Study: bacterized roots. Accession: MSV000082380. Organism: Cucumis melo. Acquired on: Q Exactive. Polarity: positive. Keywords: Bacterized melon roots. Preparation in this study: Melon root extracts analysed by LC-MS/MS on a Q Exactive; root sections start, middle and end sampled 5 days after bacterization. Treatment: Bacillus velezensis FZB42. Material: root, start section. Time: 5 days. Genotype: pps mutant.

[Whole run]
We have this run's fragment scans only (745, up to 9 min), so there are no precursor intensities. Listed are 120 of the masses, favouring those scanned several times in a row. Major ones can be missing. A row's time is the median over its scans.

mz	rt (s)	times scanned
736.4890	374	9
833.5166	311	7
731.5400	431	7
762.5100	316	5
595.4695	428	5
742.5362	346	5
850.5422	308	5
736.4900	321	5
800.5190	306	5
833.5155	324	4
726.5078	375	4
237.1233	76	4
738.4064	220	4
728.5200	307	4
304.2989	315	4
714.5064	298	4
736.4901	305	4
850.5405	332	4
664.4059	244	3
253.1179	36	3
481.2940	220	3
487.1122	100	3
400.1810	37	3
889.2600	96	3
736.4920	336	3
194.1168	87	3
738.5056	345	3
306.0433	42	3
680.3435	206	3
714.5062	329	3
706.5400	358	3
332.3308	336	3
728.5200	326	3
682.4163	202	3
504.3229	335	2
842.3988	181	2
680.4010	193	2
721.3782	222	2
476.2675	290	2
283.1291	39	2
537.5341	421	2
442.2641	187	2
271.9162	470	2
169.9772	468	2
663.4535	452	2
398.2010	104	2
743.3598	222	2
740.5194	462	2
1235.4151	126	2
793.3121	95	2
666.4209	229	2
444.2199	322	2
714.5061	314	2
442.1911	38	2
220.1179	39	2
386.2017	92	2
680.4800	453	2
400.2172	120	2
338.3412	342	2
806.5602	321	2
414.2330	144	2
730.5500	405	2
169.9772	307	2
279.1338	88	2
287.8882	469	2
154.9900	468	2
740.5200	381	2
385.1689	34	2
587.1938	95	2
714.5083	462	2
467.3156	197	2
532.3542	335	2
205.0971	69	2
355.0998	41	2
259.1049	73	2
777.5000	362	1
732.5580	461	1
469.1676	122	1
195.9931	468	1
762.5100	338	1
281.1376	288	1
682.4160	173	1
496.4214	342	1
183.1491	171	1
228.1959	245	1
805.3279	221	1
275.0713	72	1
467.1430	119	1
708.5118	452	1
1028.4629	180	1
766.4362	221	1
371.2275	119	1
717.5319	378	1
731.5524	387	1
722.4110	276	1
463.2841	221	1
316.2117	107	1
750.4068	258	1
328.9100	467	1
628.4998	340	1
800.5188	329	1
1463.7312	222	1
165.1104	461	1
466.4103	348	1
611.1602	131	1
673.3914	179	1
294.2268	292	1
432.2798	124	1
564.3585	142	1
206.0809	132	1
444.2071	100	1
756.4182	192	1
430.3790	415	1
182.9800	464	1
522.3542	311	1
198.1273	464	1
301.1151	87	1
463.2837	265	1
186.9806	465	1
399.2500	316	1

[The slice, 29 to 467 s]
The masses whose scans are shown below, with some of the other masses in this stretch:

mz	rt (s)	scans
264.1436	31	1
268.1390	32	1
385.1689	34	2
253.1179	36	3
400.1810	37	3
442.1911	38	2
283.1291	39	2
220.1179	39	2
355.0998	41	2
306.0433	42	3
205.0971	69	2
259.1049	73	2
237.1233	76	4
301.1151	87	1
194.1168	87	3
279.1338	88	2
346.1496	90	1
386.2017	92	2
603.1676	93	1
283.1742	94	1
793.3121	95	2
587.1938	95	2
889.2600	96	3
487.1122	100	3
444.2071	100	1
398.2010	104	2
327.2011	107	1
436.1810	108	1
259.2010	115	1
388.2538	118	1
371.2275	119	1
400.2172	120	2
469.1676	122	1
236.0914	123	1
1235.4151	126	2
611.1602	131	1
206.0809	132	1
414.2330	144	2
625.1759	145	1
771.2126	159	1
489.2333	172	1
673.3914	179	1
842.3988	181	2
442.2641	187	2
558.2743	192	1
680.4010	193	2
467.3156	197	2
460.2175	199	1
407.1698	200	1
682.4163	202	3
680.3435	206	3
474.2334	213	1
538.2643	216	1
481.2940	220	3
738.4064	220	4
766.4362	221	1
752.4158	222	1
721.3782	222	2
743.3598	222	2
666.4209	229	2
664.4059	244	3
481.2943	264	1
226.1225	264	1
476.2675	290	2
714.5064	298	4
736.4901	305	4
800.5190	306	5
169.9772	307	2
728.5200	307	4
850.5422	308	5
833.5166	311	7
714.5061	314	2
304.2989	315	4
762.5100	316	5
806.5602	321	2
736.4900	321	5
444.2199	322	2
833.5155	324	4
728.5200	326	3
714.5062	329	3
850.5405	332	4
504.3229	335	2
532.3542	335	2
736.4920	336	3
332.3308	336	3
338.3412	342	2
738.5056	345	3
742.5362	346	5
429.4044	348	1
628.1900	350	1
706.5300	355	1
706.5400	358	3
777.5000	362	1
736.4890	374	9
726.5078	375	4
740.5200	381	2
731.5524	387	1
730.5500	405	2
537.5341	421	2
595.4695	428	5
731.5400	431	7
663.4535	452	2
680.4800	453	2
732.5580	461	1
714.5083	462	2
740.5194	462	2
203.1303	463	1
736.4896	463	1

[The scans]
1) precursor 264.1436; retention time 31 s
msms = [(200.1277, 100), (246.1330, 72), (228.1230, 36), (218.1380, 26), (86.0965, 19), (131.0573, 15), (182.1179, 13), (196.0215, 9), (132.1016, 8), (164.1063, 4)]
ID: Level 3: related to the [M+H]+ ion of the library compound, CC(C)(C)C(N)C(=O)OCC(=O)C(O)C(O)C(O)CO, with -CH2O (-30.0106 Da). Likely C11H21NO6, observed as [M+H]+. The formula is firmer than the structure.
Peak assignments:
  m/z 86.0965 C5H12N+ (loss of C6H10O6)
  m/z 132.1016 C6H14NO2+ (loss of C5H8O4)
  m/z 164.1063 C10H14NO+
  m/z 182.1179 C10H16NO2+
  m/z 200.1277 C10H18NO3+ (loss of CH2O2 + H2O)
  m/z 218.1380 C10H20NO4+ (loss of CH2O2)
  m/z 228.1230 C11H18NO4+ (loss of 2 H2O)
  m/z 246.1330 C11H20NO5+ (loss of H2O)

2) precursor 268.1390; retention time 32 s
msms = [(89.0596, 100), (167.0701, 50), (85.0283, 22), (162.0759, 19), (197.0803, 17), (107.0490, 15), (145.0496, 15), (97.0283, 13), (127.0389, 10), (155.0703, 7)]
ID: Likely formula C10H18O7 ([M+NH4]+, ion C10H22NO7+).
Peak assignments:
  m/z 85.0283 C4H5O2+
  m/z 89.0596 C4H9O2+ (loss of C6H13NO5)
  m/z 97.0283 C5H5O2+
  m/z 107.0490 C7H7O+
  m/z 127.0389 C6H7O3+
  m/z 145.0496 C6H9O4+
  m/z 155.0703 C8H11O3+
  m/z 162.0759 C6H12NO4+ (loss of C4H10O3)
  m/z 167.0701 C9H11O3+
  m/z 197.0803 C10H13O4+
Structure candidates for C10H18O7 [M+NH4]+, most likely first:
  CC(=O)CCOC1OC(CO)C(O)C(O)C1O (in silico) (0.05)
  3,4-epoxybutyl-alpha-glucopyranoside, OCC1OC(OCCC2CO2)C(O)C(O)C1O (0.04)
  CC(=O)C(C)OC1OC(CO)C(O)C(O)C1O (in silico) (0.03)
  other (0.88)

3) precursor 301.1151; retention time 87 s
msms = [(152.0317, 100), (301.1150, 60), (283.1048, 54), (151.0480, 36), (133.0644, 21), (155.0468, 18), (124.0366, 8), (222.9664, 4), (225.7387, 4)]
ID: Likely formula C14H18N2O4 ([M+Na]+, ion C14H18N2NaO4+). Class: Carboxylic acids and derivatives.
Peak assignments:
  m/z 124.0366 C4H7NNaO2+ (loss of C10H11NO2)
  m/z 133.0644 C9H9O+ (loss of C5H9N2NaO3)
  m/z 151.0480 C5H8N2NaO2+ (loss of C9H10O2)
  m/z 152.0317 C5H7NNaO3+ (loss of C9H11NO)
  m/z 155.0468 C9H8NaO+ (loss of C5H10N2O3)
  m/z 283.1048 C14H16N2NaO3+ (loss of H2O)
  m/z 301.1150 C14H18N2NaO4+ (precursor)
Structure candidates for C14H18N2O4 [M+Na]+, most likely first:
  NC(=O)CCC(NCC=Cc1ccc(O)cc1)C(=O)O (in silico) (0.09)
  NC(CCC(=O)NC1c2ccccc2CC1O)C(=O)O (in silico) (0.04)
  other (0.87)

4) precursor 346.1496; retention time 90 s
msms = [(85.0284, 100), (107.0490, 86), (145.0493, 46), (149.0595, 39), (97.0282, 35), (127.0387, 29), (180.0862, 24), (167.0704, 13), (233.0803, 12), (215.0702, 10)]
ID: The ion is C15H24NO8+.
Peak assignments:
  m/z 85.0284 C4H5O2+
  m/z 97.0282 C5H5O2+
  m/z 107.0490 C7H7O+
  m/z 127.0387 C6H7O3+
  m/z 145.0493 C6H9O4+
  m/z 149.0595 C9H9O2+ (loss of C6H15NO6)
  m/z 167.0704 C9H11O3+ (loss of C6H13NO5)
  m/z 180.0862 C6H14NO5+ (loss of C9H10O3)
  m/z 215.0702 C13H11O3+
  m/z 233.0803 C13H13O4+

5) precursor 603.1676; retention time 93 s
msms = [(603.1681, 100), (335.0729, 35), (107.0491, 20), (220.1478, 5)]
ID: The ion is C27H32NaO14+.
Peak assignments:
  m/z 107.0491 C7H7O+
  m/z 335.0729 C14H16NaO8+
  m/z 603.1681 C27H32NaO14+ (precursor)

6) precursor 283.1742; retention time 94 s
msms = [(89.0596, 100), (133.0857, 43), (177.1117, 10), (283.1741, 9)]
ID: Neutral formula C12H26O7 ([M+H]+); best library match Hexaethylene glycol, SMILES OCCOCCOCCOCCOCCOCCO. Isomers are not excluded. Compound class: Organic oxygen compounds / Organooxygen compounds.
Peak assignments:
  m/z 89.0596 C4H9O2+ (loss of C8H18O5)
  m/z 133.0857 C6H13O3+ (loss of C6H14O4)
  m/z 177.1117 C8H17O4+ (loss of C4H10O3)
  m/z 283.1741 C12H27O7+ (precursor)

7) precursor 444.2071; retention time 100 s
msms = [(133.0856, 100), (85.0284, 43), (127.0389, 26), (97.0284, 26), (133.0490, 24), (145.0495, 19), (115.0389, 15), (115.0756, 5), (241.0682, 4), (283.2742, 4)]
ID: Likely formula C17H30O12 ([M+NH4]+, ion C17H34NO12+). Class: Fatty Acyls.
Peak assignments:
  m/z 85.0284 C4H5O2+
  m/z 97.0284 C5H5O2+
  m/z 115.0389 C5H7O3+
  m/z 115.0756 C6H11O2+
  m/z 127.0389 C6H7O3+
  m/z 133.0490 C5H9O4+
  m/z 133.0856 C6H13O3+
  m/z 145.0495 C6H9O4+

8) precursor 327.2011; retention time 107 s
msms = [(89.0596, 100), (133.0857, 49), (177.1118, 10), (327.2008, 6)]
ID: [M+H]+ of C14H30O8: heptaethylene glycol, OCCOCCOCCOCCOCCOCCOCCO. Class: Organooxygen compounds.
Peak assignments:
  m/z 89.0596 C4H9O2+
  m/z 133.0857 C6H13O3+ (loss of C8H18O5)
  m/z 177.1118 C8H17O4+ (loss of C6H14O4)
  m/z 327.2008 C14H31O8+ (precursor)
Structure candidates for C14H30O8 [M+H]+, most likely first:
  heptaethylene glycol, OCCOCCOCCOCCOCCOCCOCCO (0.97)
  other (0.03)

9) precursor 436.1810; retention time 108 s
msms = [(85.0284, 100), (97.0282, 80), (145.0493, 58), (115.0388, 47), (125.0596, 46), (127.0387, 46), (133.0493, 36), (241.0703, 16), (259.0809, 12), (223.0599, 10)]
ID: Likely formula C18H26O11 ([M+NH4]+, ion C18H30NO11+).
Peak assignments:
  m/z 85.0284 C4H5O2+
  m/z 97.0282 C5H5O2+
  m/z 115.0388 C5H7O3+
  m/z 125.0596 C7H9O2+
  m/z 127.0387 C6H7O3+
  m/z 133.0493 C5H9O4+
  m/z 145.0493 C6H9O4+
  m/z 223.0599 C11H11O5+
  m/z 241.0703 C11H13O6+ (loss of C7H17NO5)
  m/z 259.0809 C11H15O7+ (loss of C7H15NO4)

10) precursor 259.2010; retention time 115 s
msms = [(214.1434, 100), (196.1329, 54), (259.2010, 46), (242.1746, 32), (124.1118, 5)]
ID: The ion is C13H27N2O3+.
Peak assignments:
  m/z 124.1118 C8H14N+ (loss of C5H13NO3)
  m/z 196.1329 C11H18NO2+
  m/z 214.1434 C11H20NO3+ (loss of C2H7N)
  m/z 242.1746 C13H24NO3+ (loss of NH3)
  m/z 259.2010 C13H27N2O3+ (precursor)

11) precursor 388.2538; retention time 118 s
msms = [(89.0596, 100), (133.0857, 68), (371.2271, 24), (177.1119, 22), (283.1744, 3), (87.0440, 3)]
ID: [M+NH4]+ of C16H34O9: Octaethylene glycol, OCCOCCOCCOCCOCCOCCOCCOCCO. Class: Organooxygen compounds.
Peak assignments:
  m/z 89.0596 C4H9O2+
  m/z 133.0857 C6H13O3+
  m/z 177.1119 C8H17O4+
  m/z 371.2271 C16H35O9+ (loss of NH3)
Structure candidates for C16H34O9 [M+NH4]+, most likely first:
  Octaethylene glycol, OCCOCCOCCOCCOCCOCCOCCOCCO (0.91)
  other (0.09)

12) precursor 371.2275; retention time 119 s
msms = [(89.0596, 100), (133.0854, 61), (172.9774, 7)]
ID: Appears at about the same time as scan 11, and the two masses fit one molecule, C16H34O9, as [M+NH4]+ there and [M+H]+ here. That would make the ion C16H35O9+.
Peak assignments:
  m/z 89.0596 C4H9O2+
  m/z 133.0854 C6H13O3+

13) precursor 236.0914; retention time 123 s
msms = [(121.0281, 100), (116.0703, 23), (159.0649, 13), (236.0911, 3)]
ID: Likely formula C12H13NO4 ([M+H]+, ion C12H14NO4+).
Peak assignments:
  m/z 116.0703 C5H10NO2+ (loss of C7H4O2)
  m/z 121.0281 C7H5O2+ (loss of C5H9NO2)
  m/z 159.0649 C7H11O4+ (loss of C5H3N)
  m/z 236.0911 C12H14NO4+ (precursor)

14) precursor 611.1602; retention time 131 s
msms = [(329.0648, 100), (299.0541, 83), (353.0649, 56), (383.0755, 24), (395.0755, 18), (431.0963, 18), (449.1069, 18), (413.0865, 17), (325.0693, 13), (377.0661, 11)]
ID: The ion is C27H31O16+.
Peak assignments:
  m/z 299.0541 C16H11O6+
  m/z 325.0693 C18H13O6+
  m/z 329.0648 C17H13O7+
  m/z 353.0649 C19H13O7+
  m/z 383.0755 C20H15O8+
  m/z 413.0865 C21H17O9+ (loss of C6H14O7)
  m/z 431.0963 C21H19O10+ (loss of C6H12O6)
  m/z 449.1069 C21H21O11+ (loss of C6H10O5)

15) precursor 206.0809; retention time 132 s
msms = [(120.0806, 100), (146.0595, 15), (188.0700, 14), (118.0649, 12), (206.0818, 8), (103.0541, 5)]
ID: The ion is C11H12NO3+. May be an in-source fragment.
Peak assignments:
  m/z 103.0541 C8H7+ (loss of C3H5NO3)
  m/z 118.0649 C8H8N+ (loss of C3H4O3)
  m/z 120.0806 C8H10N+ (loss of C3H2O3)
  m/z 146.0595 C9H8NO+ (loss of C2H4O2)
  m/z 188.0700 C11H10NO2+ (loss of H2O)
  m/z 206.0818 C11H12NO3+ (precursor)

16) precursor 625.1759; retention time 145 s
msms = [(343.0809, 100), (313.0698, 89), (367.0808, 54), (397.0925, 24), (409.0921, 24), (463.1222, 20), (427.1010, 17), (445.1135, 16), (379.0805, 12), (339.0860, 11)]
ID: The ion is C28H33O16+. Class: Flavonoids.
Peak assignments:
  m/z 313.0698 C17H13O6+
  m/z 339.0860 C19H15O6+
  m/z 343.0809 C18H15O7+
  m/z 367.0808 C20H15O7+
  m/z 397.0925 C21H17O8+
  m/z 427.1010 C22H19O9+ (loss of C6H14O7)
  m/z 445.1135 C22H21O10+ (loss of C6H12O6)
  m/z 463.1222 C22H23O11+ (loss of C6H10O5)

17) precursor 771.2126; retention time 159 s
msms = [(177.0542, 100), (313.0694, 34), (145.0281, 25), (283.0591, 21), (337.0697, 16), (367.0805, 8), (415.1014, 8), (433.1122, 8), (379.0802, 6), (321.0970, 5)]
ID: The ion is C37H39O18+. Class: Flavonoids.
Peak assignments:
  m/z 145.0281 C9H5O2+
  m/z 177.0542 C10H9O3+
  m/z 283.0591 C16H11O5+
  m/z 313.0694 C17H13O6+
  m/z 321.0970 C16H17O7+
  m/z 337.0697 C19H13O6+
  m/z 367.0805 C20H15O7+
  m/z 379.0802 C21H15O7+
  m/z 415.1014 C21H19O9+
  m/z 433.1122 C21H21O10+

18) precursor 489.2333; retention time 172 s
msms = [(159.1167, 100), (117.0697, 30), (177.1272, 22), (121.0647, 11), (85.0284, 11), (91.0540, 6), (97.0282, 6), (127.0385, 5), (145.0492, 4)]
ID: The ion is C23H37O11+.
Peak assignments:
  m/z 85.0284 C4H5O2+
  m/z 91.0540 C7H7+
  m/z 97.0282 C5H5O2+
  m/z 117.0697 C9H9+
  m/z 121.0647 C8H9O+
  m/z 127.0385 C6H7O3+
  m/z 159.1167 C12H15+
  m/z 177.1272 C12H17O+

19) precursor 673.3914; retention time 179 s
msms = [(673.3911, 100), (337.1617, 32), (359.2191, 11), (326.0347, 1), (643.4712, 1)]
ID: The ion is C36H58NaO10+.
Peak assignments:
  m/z 337.1617 C16H26NaO6+
  m/z 359.2191 C20H32NaO4+
  m/z 673.3911 C36H58NaO10+ (precursor)

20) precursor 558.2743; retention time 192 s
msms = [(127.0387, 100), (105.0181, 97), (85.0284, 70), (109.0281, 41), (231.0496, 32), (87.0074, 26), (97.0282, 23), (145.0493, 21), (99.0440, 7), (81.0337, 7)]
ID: Likely formula C23H40O14 ([M+NH4]+, ion C23H44NO14+).
Peak assignments:
  m/z 81.0337 C5H5O+
  m/z 85.0284 C4H5O2+
  m/z 87.0074 C3H3O3+
  m/z 97.0282 C5H5O2+
  m/z 99.0440 C5H7O2+
  m/z 105.0181 C3H5O4+
  m/z 109.0281 C6H5O2+
  m/z 127.0387 C6H7O3+
  m/z 145.0493 C6H9O4+
  m/z 231.0496 C9H11O7+

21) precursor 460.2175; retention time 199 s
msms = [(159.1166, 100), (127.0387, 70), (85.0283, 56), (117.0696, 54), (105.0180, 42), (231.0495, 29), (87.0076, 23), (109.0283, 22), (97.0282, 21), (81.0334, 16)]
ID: Likely formula C21H30O10 ([M+NH4]+, ion C21H34NO10+).
Peak assignments:
  m/z 81.0334 C5H5O+
  m/z 85.0283 C4H5O2+
  m/z 87.0076 C3H3O3+
  m/z 97.0282 C5H5O2+
  m/z 105.0180 C3H5O4+
  m/z 109.0283 C6H5O2+
  m/z 117.0696 C9H9+
  m/z 127.0387 C6H7O3+
  m/z 159.1166 C12H15+
  m/z 231.0495 C9H11O7+

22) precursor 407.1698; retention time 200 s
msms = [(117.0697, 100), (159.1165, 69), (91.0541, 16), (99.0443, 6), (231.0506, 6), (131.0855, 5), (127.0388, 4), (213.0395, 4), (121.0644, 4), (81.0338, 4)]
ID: Comes out with scan 21, and the two masses fit one molecule, C21H30O10, as [M+NH4]+ there and [M+H-2H2O]+ here. That would make the ion C21H27O8+.
Peak assignments:
  m/z 81.0338 C5H5O+
  m/z 91.0541 C7H7+
  m/z 99.0443 C5H7O2+
  m/z 117.0697 C9H9+
  m/z 121.0644 C8H9O+
  m/z 127.0388 C6H7O3+
  m/z 131.0855 C10H11+
  m/z 159.1165 C12H15+
  m/z 213.0395 C9H9O6+ (loss of C12H18O2)
  m/z 231.0506 C9H11O7+ (loss of C12H16O)

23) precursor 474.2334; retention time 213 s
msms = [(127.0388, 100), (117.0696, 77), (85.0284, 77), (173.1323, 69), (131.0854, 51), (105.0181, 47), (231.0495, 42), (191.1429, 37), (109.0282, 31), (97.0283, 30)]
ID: Likely formula C22H32O10 ([M+NH4]+, ion C22H36NO10+). Class: Fatty Acyls.
Peak assignments:
  m/z 85.0284 C4H5O2+
  m/z 97.0283 C5H5O2+
  m/z 105.0181 C3H5O4+
  m/z 109.0282 C6H5O2+
  m/z 117.0696 C9H9+
  m/z 127.0388 C6H7O3+
  m/z 131.0854 C10H11+
  m/z 173.1323 C13H17+
  m/z 191.1429 C13H19O+
  m/z 231.0495 C9H11O7+

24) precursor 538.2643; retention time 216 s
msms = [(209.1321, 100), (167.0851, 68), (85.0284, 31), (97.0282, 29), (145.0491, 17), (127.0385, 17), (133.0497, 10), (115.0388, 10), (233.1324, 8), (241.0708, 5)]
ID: Likely formula C27H36O10 ([M+NH4]+, ion C27H40NO10+).
Peak assignments:
  m/z 85.0284 C4H5O2+
  m/z 97.0282 C5H5O2+
  m/z 115.0388 C5H7O3+
  m/z 127.0385 C6H7O3+
  m/z 133.0497 C5H9O4+
  m/z 145.0491 C6H9O4+
  m/z 167.0851 C13H11+
  m/z 209.1321 C16H17+
  m/z 233.1324 C18H17+
  m/z 241.0708 C11H13O6+

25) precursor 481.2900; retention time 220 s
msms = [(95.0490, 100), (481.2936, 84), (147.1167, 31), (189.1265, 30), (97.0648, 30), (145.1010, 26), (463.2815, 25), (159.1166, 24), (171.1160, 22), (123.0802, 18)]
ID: Formula candidates: C25H41N2O7+ 0.64; C23H46O8P+ 0.32. If C25H41N2O7+: assigned product ions: 463.2815 C25H39N2O6+, 189.1265 C13H17O+, 171.1160 C13H15+, 159.1166 C12H15+, 147.1167 C11H15+, 145.1010 C11H13+, 123.0802 C8H11O+, 97.0648 C6H9O+, 95.0490 C6H7O+.

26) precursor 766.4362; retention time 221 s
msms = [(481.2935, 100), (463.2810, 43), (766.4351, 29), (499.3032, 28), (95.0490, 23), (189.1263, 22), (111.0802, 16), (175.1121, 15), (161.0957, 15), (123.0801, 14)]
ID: Likely formula C40H60O13 ([M+NH4]+, ion C40H64NO13+). Class: Steroids and steroid derivatives.
Peak assignments:
  m/z 95.0490 C6H7O+
  m/z 111.0802 C7H11O+
  m/z 123.0801 C8H11O+
  m/z 161.0957 C11H13O+
  m/z 175.1121 C12H15O+
  m/z 189.1263 C13H17O+
  m/z 481.2935 C30H41O5+
  m/z 499.3032 C30H43O6+
  m/z 766.4351 C40H64NO13+ (precursor)

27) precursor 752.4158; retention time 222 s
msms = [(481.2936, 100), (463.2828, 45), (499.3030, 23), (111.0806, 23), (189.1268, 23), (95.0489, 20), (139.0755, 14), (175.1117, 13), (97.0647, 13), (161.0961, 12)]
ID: Likely formula C39H58O13 ([M+NH4]+, ion C39H62NO13+). Class: Steroids and steroid derivatives.
Peak assignments:
  m/z 95.0489 C6H7O+
  m/z 97.0647 C6H9O+
  m/z 111.0806 C7H11O+
  m/z 139.0755 C8H11O2+
  m/z 161.0961 C11H13O+
  m/z 175.1117 C12H15O+
  m/z 189.1268 C13H17O+
  m/z 481.2936 C30H41O5+
  m/z 499.3030 C30H43O6+

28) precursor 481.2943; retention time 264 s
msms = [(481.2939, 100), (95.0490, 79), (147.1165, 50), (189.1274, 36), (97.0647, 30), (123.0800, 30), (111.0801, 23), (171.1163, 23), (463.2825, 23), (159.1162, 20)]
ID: [M+H-2H2O]+ of C30H44O7; probably Cucurbitacin D, CC(C)(O)C=CC(=O)C(C)(O)C1C(O)CC2(C)C3CC=C4C(CC(O)C(=O)C4(C)C)C3(C)C(=O)CC12C or a near isomer.
Peak assignments:
  m/z 95.0490 C6H7O+
  m/z 97.0647 C6H9O+
  m/z 111.0801 C7H11O+
  m/z 123.0800 C8H11O+
  m/z 147.1165 C11H15+
  m/z 159.1162 C12H15+
  m/z 171.1163 C13H15+
  m/z 189.1274 C13H17O+
  m/z 463.2825 C30H39O4+ (loss of H2O)
  m/z 481.2939 C30H41O5+ (precursor)
Structure candidates, most likely first:
  Cucurbitacin D, CC(C)(O)C=CC(=O)C(C)(O)C1C(O)CC2(C)C3CC=C4C(CC(O)C(=O)C4(C)C)C3(C)C(=O)CC12C as [M+H-2H2O]+ (0.18)
  C=C(C)C=CC(=O)C(C)(O)C1C(O)CC2(C)C3CC=C4C(CC(O)C(=O)C4(C)C)C3(C)C(=O)CC12C as [M+H-H2O]+ (0.13)
  other (0.69)

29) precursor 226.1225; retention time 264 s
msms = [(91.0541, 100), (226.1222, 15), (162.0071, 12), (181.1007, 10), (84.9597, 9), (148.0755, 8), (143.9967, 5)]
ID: The ion is C15H16NO+.
Peak assignments:
  m/z 91.0541 C7H7+ (loss of C8H9NO)
  m/z 148.0755 C9H10NO+ (loss of C6H6)
  m/z 181.1007 C14H13+ (loss of CH3NO)
  m/z 226.1222 C15H16NO+ (precursor)

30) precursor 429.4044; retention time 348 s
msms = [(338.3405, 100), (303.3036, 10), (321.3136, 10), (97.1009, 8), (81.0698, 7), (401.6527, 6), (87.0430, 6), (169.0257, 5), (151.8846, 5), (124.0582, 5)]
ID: The ion is C25H53N2O3+. A better scan would help confirm this.
Peak assignments:
  m/z 81.0698 C6H9+
  m/z 87.0430 C4H7O2+
  m/z 97.1009 C7H13+
  m/z 303.3036 C22H39+
  m/z 321.3136 C22H41O+
  m/z 338.3405 C22H44NO+ (loss of C3H9NO2)

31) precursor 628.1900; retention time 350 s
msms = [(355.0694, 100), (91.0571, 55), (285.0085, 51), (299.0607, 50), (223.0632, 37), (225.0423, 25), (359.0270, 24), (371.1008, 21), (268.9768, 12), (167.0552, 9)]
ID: Reads as siloxane background ion.

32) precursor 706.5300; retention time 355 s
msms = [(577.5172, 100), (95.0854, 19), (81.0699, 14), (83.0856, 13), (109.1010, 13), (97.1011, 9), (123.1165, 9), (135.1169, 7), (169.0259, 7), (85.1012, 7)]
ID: Best ion formula, uncertain: C38H75NO8P+. What was isolated is the M+2 isotope of that ion.

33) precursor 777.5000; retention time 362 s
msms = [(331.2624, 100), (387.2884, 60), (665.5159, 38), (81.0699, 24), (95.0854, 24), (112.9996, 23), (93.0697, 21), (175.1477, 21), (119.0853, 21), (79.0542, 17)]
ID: Small ions: 119.0853 C9H11+, 95.0854 C7H11+, 93.0697 C7H9+, 81.0699 C6H9+, 79.0542 C6H7+.

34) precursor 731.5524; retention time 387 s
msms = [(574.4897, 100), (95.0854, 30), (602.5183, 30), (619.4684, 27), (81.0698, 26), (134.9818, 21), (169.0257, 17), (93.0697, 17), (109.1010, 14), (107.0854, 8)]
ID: Small ions: 109.1010 C8H13+, 107.0854 C8H11+, 95.0854 C7H11+, 93.0697 C7H9+, 81.0698 C6H9+.

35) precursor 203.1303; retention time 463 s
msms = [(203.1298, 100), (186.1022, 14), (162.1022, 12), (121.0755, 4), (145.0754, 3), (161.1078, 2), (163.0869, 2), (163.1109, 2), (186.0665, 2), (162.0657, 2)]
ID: Best ion formula, uncertain: C11H15N4+.
Peak assignments:
  m/z 121.0755 C7H9N2+ (loss of C4H6N2)
  m/z 145.0754 C9H9N2+ (loss of C2H6N2)
  m/z 161.1078 C10H13N2+ (loss of CH2N2)
  m/z 162.1022 C9H12N3+ (loss of C2H3N)
  m/z 163.1109 C9H13N3+•
  m/z 186.1022 C11H12N3+ (loss of NH3)
  m/z 203.1298 C11H15N4+ (precursor)

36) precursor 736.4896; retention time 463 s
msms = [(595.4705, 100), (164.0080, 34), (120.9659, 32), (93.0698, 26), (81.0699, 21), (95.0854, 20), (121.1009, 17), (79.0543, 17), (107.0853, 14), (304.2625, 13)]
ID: Tentatively the lipid PE 36:6 (C41H70NO8P, [M+H]+).
Peak assignments:
  m/z 79.0543 C6H7+
  m/z 81.0699 C6H9+
  m/z 93.0698 C7H9+
  m/z 95.0854 C7H11+
  m/z 107.0853 C8H11+
  m/z 121.1009 C9H13+
  m/z 304.2625 C20H34NO+
  m/z 595.4705 C39H63O4+ (loss of C2H8NO4P)

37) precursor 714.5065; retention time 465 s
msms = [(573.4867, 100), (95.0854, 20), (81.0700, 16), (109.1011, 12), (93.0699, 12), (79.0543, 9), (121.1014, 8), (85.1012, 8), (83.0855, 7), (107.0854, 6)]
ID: Level 3: PE 34:3 | C39H72NO8P | [M+H]+. Only the total of carbons and double bonds is known.
Peak assignments:
  m/z 79.0543 C6H7+
  m/z 81.0700 C6H9+
  m/z 83.0855 C6H11+
  m/z 85.1012 C6H13+
  m/z 93.0699 C7H9+
  m/z 95.0854 C7H11+
  m/z 107.0854 C8H11+
  m/z 109.1011 C8H13+
  m/z 121.1014 C9H13+
  m/z 573.4867 C37H65O4+ (loss of C2H8NO4P)

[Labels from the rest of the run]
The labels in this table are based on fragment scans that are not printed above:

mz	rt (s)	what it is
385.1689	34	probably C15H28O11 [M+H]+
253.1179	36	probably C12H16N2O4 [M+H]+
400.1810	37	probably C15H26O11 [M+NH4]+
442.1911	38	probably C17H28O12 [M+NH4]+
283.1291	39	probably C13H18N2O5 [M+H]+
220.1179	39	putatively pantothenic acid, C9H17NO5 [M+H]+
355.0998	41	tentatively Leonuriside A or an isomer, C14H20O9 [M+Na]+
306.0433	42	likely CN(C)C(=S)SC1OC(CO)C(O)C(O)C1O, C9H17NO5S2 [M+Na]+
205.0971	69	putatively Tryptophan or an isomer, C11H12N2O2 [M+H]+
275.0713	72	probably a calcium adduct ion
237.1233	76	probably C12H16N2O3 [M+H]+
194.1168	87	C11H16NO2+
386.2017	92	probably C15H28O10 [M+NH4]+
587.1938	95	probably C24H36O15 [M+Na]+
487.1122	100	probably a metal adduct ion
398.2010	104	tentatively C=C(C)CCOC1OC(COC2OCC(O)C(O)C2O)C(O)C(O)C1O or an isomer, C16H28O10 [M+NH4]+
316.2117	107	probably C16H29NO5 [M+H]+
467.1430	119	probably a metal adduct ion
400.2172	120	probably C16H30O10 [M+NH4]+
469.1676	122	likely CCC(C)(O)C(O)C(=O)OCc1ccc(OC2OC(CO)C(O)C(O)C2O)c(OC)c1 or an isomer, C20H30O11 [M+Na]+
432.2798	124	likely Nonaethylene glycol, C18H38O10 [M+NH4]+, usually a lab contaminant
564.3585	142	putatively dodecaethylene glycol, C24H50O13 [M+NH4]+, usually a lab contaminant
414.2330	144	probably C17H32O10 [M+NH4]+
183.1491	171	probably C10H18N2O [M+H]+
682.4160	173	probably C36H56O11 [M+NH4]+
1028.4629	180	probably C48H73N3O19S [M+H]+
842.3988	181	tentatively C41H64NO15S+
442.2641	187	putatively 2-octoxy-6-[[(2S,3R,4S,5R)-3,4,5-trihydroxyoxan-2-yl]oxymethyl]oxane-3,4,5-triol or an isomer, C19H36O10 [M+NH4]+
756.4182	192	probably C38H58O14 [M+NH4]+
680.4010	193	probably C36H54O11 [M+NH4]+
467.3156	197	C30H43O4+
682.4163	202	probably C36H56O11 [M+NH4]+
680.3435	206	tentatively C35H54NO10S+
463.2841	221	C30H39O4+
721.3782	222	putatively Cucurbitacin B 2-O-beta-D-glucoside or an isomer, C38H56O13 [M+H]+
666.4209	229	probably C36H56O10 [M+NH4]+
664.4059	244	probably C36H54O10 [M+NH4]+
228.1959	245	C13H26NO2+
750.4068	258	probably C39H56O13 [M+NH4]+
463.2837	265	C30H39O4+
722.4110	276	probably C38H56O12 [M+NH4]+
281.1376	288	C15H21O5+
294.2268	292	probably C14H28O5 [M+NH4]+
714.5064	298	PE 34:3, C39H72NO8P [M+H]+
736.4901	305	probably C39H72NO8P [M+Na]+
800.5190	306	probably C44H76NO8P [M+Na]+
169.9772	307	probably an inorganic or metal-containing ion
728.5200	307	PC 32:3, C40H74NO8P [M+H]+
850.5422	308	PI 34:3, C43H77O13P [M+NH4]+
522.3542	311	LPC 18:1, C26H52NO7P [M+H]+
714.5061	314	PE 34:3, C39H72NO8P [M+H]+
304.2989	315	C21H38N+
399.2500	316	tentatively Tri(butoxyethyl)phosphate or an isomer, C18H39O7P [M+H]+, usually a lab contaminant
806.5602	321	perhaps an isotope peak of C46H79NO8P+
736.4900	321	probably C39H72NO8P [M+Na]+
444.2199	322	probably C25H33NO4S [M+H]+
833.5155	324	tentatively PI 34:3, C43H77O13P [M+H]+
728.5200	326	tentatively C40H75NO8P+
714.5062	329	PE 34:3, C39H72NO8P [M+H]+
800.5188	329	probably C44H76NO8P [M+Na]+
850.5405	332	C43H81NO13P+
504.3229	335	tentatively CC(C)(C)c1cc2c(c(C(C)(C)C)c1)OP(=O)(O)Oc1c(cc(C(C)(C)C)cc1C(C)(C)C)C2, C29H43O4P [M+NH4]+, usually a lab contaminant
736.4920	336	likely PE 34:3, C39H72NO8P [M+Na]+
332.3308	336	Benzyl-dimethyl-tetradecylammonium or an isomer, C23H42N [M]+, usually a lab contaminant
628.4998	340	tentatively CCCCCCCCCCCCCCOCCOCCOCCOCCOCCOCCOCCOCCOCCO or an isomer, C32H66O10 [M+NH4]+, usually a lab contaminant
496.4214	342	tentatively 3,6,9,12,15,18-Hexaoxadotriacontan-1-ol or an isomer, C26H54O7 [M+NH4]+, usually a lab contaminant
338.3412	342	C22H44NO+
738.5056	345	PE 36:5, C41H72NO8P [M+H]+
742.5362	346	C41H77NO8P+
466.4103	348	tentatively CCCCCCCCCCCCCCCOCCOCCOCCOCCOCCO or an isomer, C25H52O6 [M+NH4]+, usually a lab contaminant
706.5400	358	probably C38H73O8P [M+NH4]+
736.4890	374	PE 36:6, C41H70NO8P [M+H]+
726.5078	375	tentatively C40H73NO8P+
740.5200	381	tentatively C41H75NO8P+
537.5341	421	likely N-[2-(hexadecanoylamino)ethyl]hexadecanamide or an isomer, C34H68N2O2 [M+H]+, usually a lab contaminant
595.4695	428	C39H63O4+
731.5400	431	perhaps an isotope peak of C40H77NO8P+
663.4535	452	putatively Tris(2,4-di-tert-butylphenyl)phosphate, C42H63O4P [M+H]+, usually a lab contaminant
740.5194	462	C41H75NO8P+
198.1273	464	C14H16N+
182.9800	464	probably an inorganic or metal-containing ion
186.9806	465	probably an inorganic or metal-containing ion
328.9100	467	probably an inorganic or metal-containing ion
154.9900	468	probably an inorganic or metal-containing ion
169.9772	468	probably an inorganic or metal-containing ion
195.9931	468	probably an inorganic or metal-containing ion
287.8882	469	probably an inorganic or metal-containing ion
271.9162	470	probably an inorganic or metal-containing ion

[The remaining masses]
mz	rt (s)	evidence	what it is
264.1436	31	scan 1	probably C11H21NO6 [M+H]+
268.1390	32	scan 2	probably C10H18O7 [M+NH4]+
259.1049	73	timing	probably [M+Na]+ of the molecule that gives 237.1233 (C12H16N2O3)
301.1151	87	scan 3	probably C14H18N2O4 [M+Na]+
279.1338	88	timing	probably [M+H]+ of the molecule that gives 301.1151 (C14H18N2O4)
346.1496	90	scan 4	C15H24NO8+
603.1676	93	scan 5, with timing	C27H32NaO14+, though it may just be [M+K]+ of the molecule that gives 587.1938 (C24H36O15)
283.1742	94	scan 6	putatively Hexaethylene glycol, C12H26O7 [M+H]+, usually a lab contaminant
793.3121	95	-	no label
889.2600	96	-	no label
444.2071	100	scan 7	probably C17H30O12 [M+NH4]+
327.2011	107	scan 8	heptaethylene glycol, C14H30O8 [M+H]+, usually a lab contaminant
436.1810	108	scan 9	probably C18H26O11 [M+NH4]+
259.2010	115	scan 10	C13H27N2O3+
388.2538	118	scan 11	Octaethylene glycol, C16H34O9 [M+NH4]+, usually a lab contaminant
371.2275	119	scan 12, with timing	probably [M+H]+ of the molecule that gives 388.2538 (Octaethylene glycol), usually a lab contaminant
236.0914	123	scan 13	probably C12H13NO4 [M+H]+
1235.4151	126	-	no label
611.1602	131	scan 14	C27H31O16+
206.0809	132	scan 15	C11H12NO3+
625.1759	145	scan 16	C28H33O16+
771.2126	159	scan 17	C37H39O18+
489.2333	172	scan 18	C23H37O11+
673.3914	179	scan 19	C36H58NaO10+
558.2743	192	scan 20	probably C23H40O14 [M+NH4]+
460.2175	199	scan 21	probably C21H30O10 [M+NH4]+
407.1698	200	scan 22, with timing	probably [M+H-2H2O]+ of the molecule that gives 460.2175 (C21H30O10)
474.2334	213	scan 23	probably C22H32O10 [M+NH4]+
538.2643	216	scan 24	probably C27H36O10 [M+NH4]+
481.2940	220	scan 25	no label
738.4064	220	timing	probably [M+NH4]+ of the molecule that gives 721.3782 (putatively Cucurbitacin B 2-O-beta-D-glucoside or an isomer)
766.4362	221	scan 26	probably C40H60O13 [M+NH4]+
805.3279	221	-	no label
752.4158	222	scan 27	probably C39H58O13 [M+NH4]+
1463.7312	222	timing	probably [2M+Na]+ of the molecule that gives 721.3782 (putatively Cucurbitacin B 2-O-beta-D-glucoside or an isomer)
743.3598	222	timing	probably [M+Na]+ of the molecule that gives 721.3782 (putatively Cucurbitacin B 2-O-beta-D-glucoside or an isomer)
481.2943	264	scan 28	likely Cucurbitacin D or an isomer, C30H44O7 [M+H-2H2O]+
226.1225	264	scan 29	C15H16NO+
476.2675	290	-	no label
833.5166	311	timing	probably [M+H]+ of the molecule that gives 850.5422 (PI 34:3)
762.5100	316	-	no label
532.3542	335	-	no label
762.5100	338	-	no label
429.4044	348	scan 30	probably C25H53N2O3+
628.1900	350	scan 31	probably a siloxane background ion
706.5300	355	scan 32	perhaps an isotope peak of C38H75NO8P+
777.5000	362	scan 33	no label
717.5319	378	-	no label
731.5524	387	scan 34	no label
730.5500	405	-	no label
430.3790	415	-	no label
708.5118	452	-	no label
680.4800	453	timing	probably [M+NH4]+ of the molecule that gives 663.4535 (putatively Tris(2,4-di-tert-butylphenyl)phosphate), usually a lab contaminant
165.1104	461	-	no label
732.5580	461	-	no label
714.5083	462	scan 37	PE 34:3, C39H72NO8P [M+H]+
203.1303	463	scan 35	tentatively C11H15N4+
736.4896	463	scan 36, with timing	tentatively PE 36:6, C41H70NO8P [M+H]+, though it may just be [M+Na]+ of the molecule that gives 714.5083 (PE 34:3)

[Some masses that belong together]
- At 76 s, 2 masses probably come from one molecule, C12H16N2O3: 237.1233 [M+H]+ and 259.1049 [M+Na]+.
- At 87 s, 2 masses probably come from one molecule, C14H18N2O4: 301.1151 [M+Na]+ and 279.1338 [M+H]+.
- At 118 s, 2 masses probably come from one molecule, Octaethylene glycol (C16H34O9), usually a lab contaminant: 388.2538 [M+NH4]+ and 371.2275 [M+H]+.
- At 199 s, 2 masses probably come from one molecule, C21H30O10: 460.2175 [M+NH4]+ and 407.1698 [M+H-2H2O]+.
- At 222 s, 4 masses probably come from one molecule, putatively Cucurbitacin B 2-O-beta-D-glucoside or an isomer (C38H56O13): 721.3782 [M+H]+, 743.3598 [M+Na]+, 738.4064 [M+NH4]+ and 1463.7312 [2M+Na]+.
- At 308 s, 2 masses probably come from one molecule, PI 34:3 (C43H77O13P): 850.5422 [M+NH4]+ and 833.5166 [M+H]+.
- At 452 s, 2 masses probably come from one molecule, putatively Tris(2,4-di-tert-butylphenyl)phosphate (C42H63O4P), usually a lab contaminant: 663.4535 [M+H]+ and 680.4800 [M+NH4]+.